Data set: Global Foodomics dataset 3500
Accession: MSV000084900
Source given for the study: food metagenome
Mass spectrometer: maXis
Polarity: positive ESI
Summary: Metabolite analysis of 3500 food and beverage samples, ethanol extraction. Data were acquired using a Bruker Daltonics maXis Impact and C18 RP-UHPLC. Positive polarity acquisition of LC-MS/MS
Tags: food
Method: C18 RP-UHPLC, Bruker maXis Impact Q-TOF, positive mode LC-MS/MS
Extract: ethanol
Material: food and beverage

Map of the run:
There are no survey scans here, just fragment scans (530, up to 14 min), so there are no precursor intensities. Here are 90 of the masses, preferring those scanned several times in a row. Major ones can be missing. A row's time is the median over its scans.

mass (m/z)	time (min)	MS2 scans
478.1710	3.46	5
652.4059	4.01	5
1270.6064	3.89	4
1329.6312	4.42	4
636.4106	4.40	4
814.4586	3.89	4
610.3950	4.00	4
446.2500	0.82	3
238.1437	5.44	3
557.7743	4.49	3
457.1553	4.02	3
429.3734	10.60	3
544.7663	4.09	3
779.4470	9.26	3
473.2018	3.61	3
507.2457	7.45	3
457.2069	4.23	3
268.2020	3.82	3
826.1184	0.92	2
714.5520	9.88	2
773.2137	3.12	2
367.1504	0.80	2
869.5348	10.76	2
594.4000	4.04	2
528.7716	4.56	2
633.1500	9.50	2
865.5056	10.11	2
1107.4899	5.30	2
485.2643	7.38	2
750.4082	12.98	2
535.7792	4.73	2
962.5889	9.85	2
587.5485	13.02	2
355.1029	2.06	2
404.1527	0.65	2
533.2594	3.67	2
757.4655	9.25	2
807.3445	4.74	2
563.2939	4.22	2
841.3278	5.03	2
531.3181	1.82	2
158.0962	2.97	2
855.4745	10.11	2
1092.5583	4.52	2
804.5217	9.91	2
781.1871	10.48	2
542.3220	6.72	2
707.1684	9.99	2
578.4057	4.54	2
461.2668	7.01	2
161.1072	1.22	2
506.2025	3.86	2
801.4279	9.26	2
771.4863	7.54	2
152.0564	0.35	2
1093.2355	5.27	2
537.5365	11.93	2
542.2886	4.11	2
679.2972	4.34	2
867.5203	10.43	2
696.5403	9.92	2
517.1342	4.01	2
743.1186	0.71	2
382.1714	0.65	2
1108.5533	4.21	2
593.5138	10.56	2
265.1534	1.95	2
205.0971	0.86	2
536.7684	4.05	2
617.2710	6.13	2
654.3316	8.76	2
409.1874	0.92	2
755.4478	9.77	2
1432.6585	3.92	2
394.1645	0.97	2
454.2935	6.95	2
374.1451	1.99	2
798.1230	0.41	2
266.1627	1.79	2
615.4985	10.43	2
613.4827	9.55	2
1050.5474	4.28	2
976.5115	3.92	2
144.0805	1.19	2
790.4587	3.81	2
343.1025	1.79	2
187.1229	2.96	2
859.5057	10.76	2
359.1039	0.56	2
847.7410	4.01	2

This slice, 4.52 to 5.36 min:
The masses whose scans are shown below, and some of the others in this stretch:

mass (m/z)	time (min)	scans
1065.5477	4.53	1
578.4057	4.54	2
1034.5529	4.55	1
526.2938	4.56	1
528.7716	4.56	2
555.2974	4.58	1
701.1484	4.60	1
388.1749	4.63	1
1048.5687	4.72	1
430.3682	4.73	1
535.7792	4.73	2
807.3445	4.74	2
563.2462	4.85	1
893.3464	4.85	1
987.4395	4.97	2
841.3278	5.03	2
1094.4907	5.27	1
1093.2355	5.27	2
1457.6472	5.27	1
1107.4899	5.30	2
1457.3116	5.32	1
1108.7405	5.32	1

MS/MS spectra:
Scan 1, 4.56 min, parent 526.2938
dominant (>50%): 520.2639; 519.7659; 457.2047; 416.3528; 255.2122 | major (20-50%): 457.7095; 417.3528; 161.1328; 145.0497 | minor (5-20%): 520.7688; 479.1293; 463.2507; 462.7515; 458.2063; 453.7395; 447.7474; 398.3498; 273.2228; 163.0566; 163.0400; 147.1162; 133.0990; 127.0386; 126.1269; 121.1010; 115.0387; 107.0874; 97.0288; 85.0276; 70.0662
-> By mass alone: 161.1328 C12H17+, 147.1162 C11H15+, 127.0386 C6H7O3+, 126.1269 C8H16N+, 121.1010 C9H13+, 115.0387 C5H7O3+, 97.0288 C5H5O2+, 85.0276 C4H5O2+. Formula: undetermined. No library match.

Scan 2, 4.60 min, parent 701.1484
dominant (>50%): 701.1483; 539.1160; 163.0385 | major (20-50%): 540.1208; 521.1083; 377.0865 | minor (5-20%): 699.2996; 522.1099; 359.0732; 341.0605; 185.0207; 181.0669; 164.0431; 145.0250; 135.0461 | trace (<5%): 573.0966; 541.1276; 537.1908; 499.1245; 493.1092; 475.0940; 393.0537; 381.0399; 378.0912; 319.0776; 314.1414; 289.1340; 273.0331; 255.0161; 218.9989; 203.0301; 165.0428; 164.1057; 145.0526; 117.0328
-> Tentatively 3,4,5-tricaffeoylquinic acid, O=C(C=Cc1ccc(O)c(O)c1)OC1CC(O)(C(=O)O)CC(OC(=O)C=Cc2ccc(O)c(O)c2)C1OC(=O)C=Cc1ccc(O)c(O)c1 (C34H30O15, [M+Na]+).
Peak formulas, by exact mass: 145.0250 C7H6NaO2+; 163.0385 C9H7O3+; 185.0207 C9H6NaO3+; 359.0732 C16H16NaO8+; 377.0865 C18H17O9+; 493.1092 C24H22NaO10+; 499.1245 C25H23O11+; 521.1083 C27H21O11+; 701.1483 precursor
Possible structures for C34H30O15 [M+Na]+ (probability): 3,4,5-tricaffeoylquinic acid, O=C(C=Cc1ccc(O)c(O)c1)OC1CC(O)(C(=O)O)CC(OC(=O)C=Cc2ccc(O)c(O)c2)C1OC(=O)C=Cc1ccc(O)c(O)c1, p=0.52; 1,3,5-Tricaffeoylquinic acid, O=C(C=Cc1ccc(O)c(O)c1)OC1CC(OC(=O)C=Cc2ccc(O)c(O)c2)(C(=O)O)CC(OC(=O)C=Cc2ccc(O)c(O)c2)C1O, p=0.11; O=C(C=Cc1ccc(O)c(O)c1)OC1CC(OC(=O)C=Cc2ccc(O)c(O)c2)(C(=O)O)CC(O)C1OC(=O)C=Cc1ccc(O)c(O)c1, p=0.05; O=C(C=Cc1ccc(O)c(O)c1)OC1CCC(O)(C(=O)O)C(OC(=O)C=Cc2ccc(O)c(O)c2)C1OC(=O)C=Cc1ccc(O)c(O)c1, p=0.05; something else, p=0.27

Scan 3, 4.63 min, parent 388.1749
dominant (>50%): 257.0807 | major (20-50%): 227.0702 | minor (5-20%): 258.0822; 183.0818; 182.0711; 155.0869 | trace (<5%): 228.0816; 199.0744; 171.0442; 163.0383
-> C21H26NO6+; most likely C21H22O6 as [M+NH4]+. No structure assigned.
Peak formulas, by exact mass: 163.0383 C9H7O3+; 199.0744 C13H11O2+; 227.0702 C14H11O3+; 257.0807 C15H13O4+

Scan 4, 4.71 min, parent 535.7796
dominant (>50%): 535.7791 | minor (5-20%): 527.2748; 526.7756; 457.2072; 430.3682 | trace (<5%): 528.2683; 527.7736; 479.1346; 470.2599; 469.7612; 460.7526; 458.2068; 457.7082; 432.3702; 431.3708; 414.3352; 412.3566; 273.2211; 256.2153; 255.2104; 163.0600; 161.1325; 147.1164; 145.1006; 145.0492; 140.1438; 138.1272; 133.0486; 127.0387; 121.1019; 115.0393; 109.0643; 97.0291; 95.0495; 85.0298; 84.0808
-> By mass alone: 161.1325 C12H17+, 147.1164 C11H15+, 145.1006 C11H13+, 140.1438 C9H18N+, 138.1272 C9H16N+, 127.0387 C6H7O3+, 115.0393 C5H7O3+, 95.0495 C6H7O+, 84.0808 C5H10N+. Formula: undetermined. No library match.

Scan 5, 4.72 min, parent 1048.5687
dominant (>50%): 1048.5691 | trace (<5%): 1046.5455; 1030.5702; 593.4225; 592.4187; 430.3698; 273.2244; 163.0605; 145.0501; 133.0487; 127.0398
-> C51H86NO21+; most likely C51H85NO21 as [M+H]+. No structure assigned. Likely class: Steroids and steroid derivatives. A better scan would help confirm this.
Peak formulas, by exact mass: 127.0398 C6H7O3+; 133.0487 C5H9O4+; 145.0501 C6H9O4+; 163.0605 C6H11O5+; 592.4187 C34H58NO7+; 593.4225 C31H61O10+; 1048.5691 precursor

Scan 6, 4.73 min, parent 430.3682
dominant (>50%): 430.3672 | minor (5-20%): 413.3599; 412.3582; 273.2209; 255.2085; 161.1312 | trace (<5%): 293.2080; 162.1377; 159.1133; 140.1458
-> Tentative composition C28H48NO2+. May be an in-source fragment.

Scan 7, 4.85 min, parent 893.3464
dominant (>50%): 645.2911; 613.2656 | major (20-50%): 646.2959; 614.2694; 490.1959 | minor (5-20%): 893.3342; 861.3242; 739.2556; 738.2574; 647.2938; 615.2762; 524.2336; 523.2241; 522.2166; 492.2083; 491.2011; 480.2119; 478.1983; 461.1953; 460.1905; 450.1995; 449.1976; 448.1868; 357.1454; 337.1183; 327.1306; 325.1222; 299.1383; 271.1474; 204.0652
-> C44H53N4O16+; most likely C44H52N4O16 as [M+H]+. No structure assigned.
Peak formulas, by exact mass: 204.0652 C11H10NO3+; 271.1474 C21H19+; 299.1383 C17H19N2O3+; 357.1454 C19H21N2O5+; 448.1868 C25H26N3O5+; 480.2119 C26H30N3O6+; 490.1959 C27H28N3O6+; 492.2083 C21H34NO12+; 522.2166 C22H36NO13+; 524.2336 C22H38NO13+; 739.2556 C38H43O15+; 893.3342 precursor
Possible structures for C44H52N4O16 [M+H]+ (probability): C=CC1=C(C)C(Cc2[nH]c(C3c4[nH]c(Cc5[nH]c(C=O)c(C)c5CCOC5OC(COC(=O)CC(=O)O)C(O)C(O)C5O)c(C)c4C(=O)C3C(=O)OC)c(CCC(=O)O)c2C)NC1=O (in silico), p=0.15; something else, p=0.85

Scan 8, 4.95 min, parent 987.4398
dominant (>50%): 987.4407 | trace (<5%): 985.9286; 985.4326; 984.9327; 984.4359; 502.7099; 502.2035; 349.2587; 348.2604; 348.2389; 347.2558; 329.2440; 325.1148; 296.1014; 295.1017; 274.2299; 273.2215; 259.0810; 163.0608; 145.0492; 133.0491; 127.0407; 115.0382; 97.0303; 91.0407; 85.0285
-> C45H72NaO22+; most likely C45H72O22 as [M+Na]+. No structure assigned. This ion alone may not settle the call.
Peak formulas, by exact mass: 85.0285 C4H5O2+; 115.0382 C5H7O3+; 133.0491 C5H9O4+; 145.0492 C6H9O4+; 163.0608 C6H11O5+; 259.0810 C11H15O7+; 273.2215 C19H29O+; 274.2299 C19H30O+•; 295.1017 C11H19O9+; 296.1014 C16H17NaO4+•; 329.2440 C20H34NaO2+; 347.2558 C20H36NaO3+; 349.2587 C18H37O6+; 987.4407 precursor

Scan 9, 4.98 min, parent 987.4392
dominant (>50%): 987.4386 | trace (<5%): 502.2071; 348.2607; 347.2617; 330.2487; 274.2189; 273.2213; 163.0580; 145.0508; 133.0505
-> Composition C45H72NaO22+; not identified further. This ion alone may not settle the call.

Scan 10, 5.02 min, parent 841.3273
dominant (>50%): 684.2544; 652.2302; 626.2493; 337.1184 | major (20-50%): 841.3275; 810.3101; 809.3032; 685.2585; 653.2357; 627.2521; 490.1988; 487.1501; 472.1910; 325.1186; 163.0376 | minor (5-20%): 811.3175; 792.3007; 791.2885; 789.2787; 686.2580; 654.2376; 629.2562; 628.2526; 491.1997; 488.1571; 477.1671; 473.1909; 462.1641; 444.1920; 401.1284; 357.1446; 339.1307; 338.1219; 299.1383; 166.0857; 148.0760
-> Tentative composition C44H49N4O13+.
Peak formulas, by exact mass: 148.0760 C9H10NO+; 163.0376 C7H5N3O2+•; 166.0857 C9H12NO2+; 299.1383 C17H19N2O3+; 325.1186 C18H17N2O4+; 357.1446 C19H21N2O5+; 444.1920 C26H26N3O4+; 462.1641 C25H24N3O6+; 473.1909 C24H29N2O8+; 487.1501 C27H23N2O7+; 626.2493 C35H36N3O8+; 684.2544 C37H38N3O10+; 685.2585 C34H41N2O13+; 789.2787 C43H41N4O11+; 791.2885 C43H43N4O11+; 809.3032 C43H45N4O12+; 810.3101 C43H46N4O12+•; 811.3175 C43H47N4O12+; 841.3275 precursor

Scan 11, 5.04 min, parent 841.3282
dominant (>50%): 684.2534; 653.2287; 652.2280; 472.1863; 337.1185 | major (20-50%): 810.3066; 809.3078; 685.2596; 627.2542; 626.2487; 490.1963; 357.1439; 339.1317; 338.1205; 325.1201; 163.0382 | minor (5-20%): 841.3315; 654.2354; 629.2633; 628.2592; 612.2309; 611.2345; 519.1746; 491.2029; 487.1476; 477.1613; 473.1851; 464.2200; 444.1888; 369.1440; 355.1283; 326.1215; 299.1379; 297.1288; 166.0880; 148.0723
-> Tentative composition C44H49N4O13+.
Peak formulas, by exact mass: 148.0723 C4H10N3O3+; 163.0382 C9H7O3+; 297.1288 C10H21N2O8+; 299.1379 C17H19N2O3+; 325.1201 C21H15N3O+•; 339.1317 C16H21NO7+•; 355.1283 C19H19N2O5+; 357.1439 C19H21N2O5+; 369.1440 C20H21N2O5+; 444.1888 C23H28N2O7+•; 472.1863 C27H26N3O5+; 487.1476 C27H23N2O7+; 490.1963 C27H28N3O6+; 491.2029 C24H31N2O9+; 519.1746 C28H27N2O8+; 611.2345 C30H35N4O10+; 626.2487 C35H36N3O8+; 627.2542 C32H39N2O11+; 652.2280 C36H34N3O9+; 684.2534 C37H38N3O10+; 810.3066 C43H46N4O12+•; 841.3315 precursor

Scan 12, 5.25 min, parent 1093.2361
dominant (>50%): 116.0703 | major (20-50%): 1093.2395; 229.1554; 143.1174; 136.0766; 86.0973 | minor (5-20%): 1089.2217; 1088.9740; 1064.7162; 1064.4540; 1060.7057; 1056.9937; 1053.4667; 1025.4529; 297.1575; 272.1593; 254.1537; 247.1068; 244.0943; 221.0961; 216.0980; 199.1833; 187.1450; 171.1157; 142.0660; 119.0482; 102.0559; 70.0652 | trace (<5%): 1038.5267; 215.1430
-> By mass alone: 116.0703 C5H10NO2+, 70.0652 C4H8N+. Formula: undetermined. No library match.

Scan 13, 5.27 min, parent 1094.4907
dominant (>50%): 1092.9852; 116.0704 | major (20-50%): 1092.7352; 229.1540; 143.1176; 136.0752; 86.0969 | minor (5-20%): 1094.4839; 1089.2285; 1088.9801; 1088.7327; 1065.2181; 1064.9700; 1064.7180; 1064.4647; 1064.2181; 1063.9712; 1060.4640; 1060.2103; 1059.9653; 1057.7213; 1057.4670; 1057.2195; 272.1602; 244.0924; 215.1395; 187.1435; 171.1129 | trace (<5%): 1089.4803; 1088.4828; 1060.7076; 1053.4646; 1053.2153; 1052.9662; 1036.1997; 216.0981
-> By mass alone: 171.1129 C8H15N2O2+, 143.1176 C7H15N2O+, 116.0704 C5H10NO2+, 86.0969 C5H12N+. Commonly read as 86.0969 (leucine or isoleucine immonium), though other structures fit. Formula: undetermined. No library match.

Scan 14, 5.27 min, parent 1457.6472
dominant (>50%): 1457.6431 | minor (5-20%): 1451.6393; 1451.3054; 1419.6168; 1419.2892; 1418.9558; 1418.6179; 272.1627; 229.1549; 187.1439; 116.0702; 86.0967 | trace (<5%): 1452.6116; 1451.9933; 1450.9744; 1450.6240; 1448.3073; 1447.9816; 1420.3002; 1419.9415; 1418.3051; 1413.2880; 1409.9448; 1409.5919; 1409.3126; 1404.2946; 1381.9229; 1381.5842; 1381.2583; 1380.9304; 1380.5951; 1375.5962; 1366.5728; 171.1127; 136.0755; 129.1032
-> By mass alone: 171.1127 C8H15N2O2+, 136.0755 C8H10NO+, 116.0702 C5H10NO2+, 86.0967 C5H12N+. Commonly read as 136.0755 (tyrosine immonium), 86.0967 (leucine or isoleucine immonium), though other structures fit. Formula: undetermined. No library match.

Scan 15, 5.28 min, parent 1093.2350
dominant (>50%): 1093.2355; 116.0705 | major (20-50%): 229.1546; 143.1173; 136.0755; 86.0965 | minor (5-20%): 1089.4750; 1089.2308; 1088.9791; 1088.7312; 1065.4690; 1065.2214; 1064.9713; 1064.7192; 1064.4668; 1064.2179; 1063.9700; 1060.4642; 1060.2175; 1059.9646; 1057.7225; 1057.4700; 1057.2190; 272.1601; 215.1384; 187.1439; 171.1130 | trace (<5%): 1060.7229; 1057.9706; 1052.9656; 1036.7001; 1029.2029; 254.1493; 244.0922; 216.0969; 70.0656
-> By mass alone: 136.0755 C8H10NO+, 116.0705 C5H10NO2+, 86.0965 C5H12N+, 70.0656 C4H8N+. Commonly read as 136.0755 (tyrosine immonium), 86.0965 (leucine or isoleucine immonium), though other structures fit. Formula: undetermined. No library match.

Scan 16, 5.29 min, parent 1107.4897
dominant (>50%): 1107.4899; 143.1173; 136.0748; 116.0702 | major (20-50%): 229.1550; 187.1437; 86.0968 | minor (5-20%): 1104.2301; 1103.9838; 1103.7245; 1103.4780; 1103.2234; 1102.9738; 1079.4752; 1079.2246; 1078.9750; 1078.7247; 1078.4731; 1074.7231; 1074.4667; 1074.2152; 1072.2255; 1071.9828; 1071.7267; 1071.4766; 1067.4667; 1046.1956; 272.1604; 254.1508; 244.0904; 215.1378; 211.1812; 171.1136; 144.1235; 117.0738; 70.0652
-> By mass alone: 116.0702 C5H10NO2+, 86.0968 C5H12N+, 70.0652 C4H8N+. Commonly read as 86.0968 (leucine or isoleucine immonium), though other structures fit. Formula: undetermined. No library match.

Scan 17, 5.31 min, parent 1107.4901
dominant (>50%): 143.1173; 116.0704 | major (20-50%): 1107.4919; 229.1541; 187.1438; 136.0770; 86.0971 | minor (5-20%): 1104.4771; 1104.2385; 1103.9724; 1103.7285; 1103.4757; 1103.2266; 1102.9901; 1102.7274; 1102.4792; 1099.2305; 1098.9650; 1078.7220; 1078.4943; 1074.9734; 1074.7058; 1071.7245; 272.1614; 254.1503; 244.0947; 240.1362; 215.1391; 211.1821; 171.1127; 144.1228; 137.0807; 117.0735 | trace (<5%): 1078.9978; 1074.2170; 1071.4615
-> By mass alone: 171.1127 C8H15N2O2+, 116.0704 C5H10NO2+. Formula: undetermined. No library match.

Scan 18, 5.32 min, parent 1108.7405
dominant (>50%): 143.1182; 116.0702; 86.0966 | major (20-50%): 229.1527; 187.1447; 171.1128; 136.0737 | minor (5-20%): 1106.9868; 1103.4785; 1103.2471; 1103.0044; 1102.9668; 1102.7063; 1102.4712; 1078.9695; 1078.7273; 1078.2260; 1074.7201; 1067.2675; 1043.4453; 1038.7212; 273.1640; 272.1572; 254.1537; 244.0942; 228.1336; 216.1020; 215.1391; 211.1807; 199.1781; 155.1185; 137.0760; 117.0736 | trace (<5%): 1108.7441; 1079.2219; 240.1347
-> Mass differences fit CH2O to 1078.7273. By mass alone: 171.1128 C8H15N2O2+, 143.1182 C7H15N2O+, 116.0702 C5H10NO2+, 86.0966 C5H12N+. Commonly read as 86.0966 (leucine or isoleucine immonium), though other structures fit. Formula: undetermined. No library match.

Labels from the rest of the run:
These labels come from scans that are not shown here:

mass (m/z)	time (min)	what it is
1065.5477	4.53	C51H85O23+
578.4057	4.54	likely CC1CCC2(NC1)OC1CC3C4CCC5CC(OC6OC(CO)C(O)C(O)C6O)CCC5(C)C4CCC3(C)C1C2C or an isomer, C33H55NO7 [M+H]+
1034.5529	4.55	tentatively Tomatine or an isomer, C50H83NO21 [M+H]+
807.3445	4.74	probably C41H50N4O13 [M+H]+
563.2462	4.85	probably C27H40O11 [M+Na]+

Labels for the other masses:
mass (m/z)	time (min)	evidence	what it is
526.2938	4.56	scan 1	unlabelled
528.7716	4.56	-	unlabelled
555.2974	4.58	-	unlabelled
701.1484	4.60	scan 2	tentatively 3,4,5-tricaffeoylquinic acid, C34H30O15 [M+Na]+
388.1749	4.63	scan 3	probably C21H22O6 [M+NH4]+
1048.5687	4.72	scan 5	probably C51H85NO21 [M+H]+
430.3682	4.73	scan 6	tentatively C28H48NO2+
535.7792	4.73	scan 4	unlabelled
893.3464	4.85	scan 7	probably C44H52N4O16 [M+H]+
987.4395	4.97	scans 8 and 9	probably C45H72O22 [M+Na]+
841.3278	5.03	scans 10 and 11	tentatively C44H49N4O13+
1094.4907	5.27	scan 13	unlabelled
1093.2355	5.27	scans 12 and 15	unlabelled
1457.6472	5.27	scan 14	unlabelled
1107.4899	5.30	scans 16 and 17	unlabelled
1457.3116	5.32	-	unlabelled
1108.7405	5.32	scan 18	unlabelled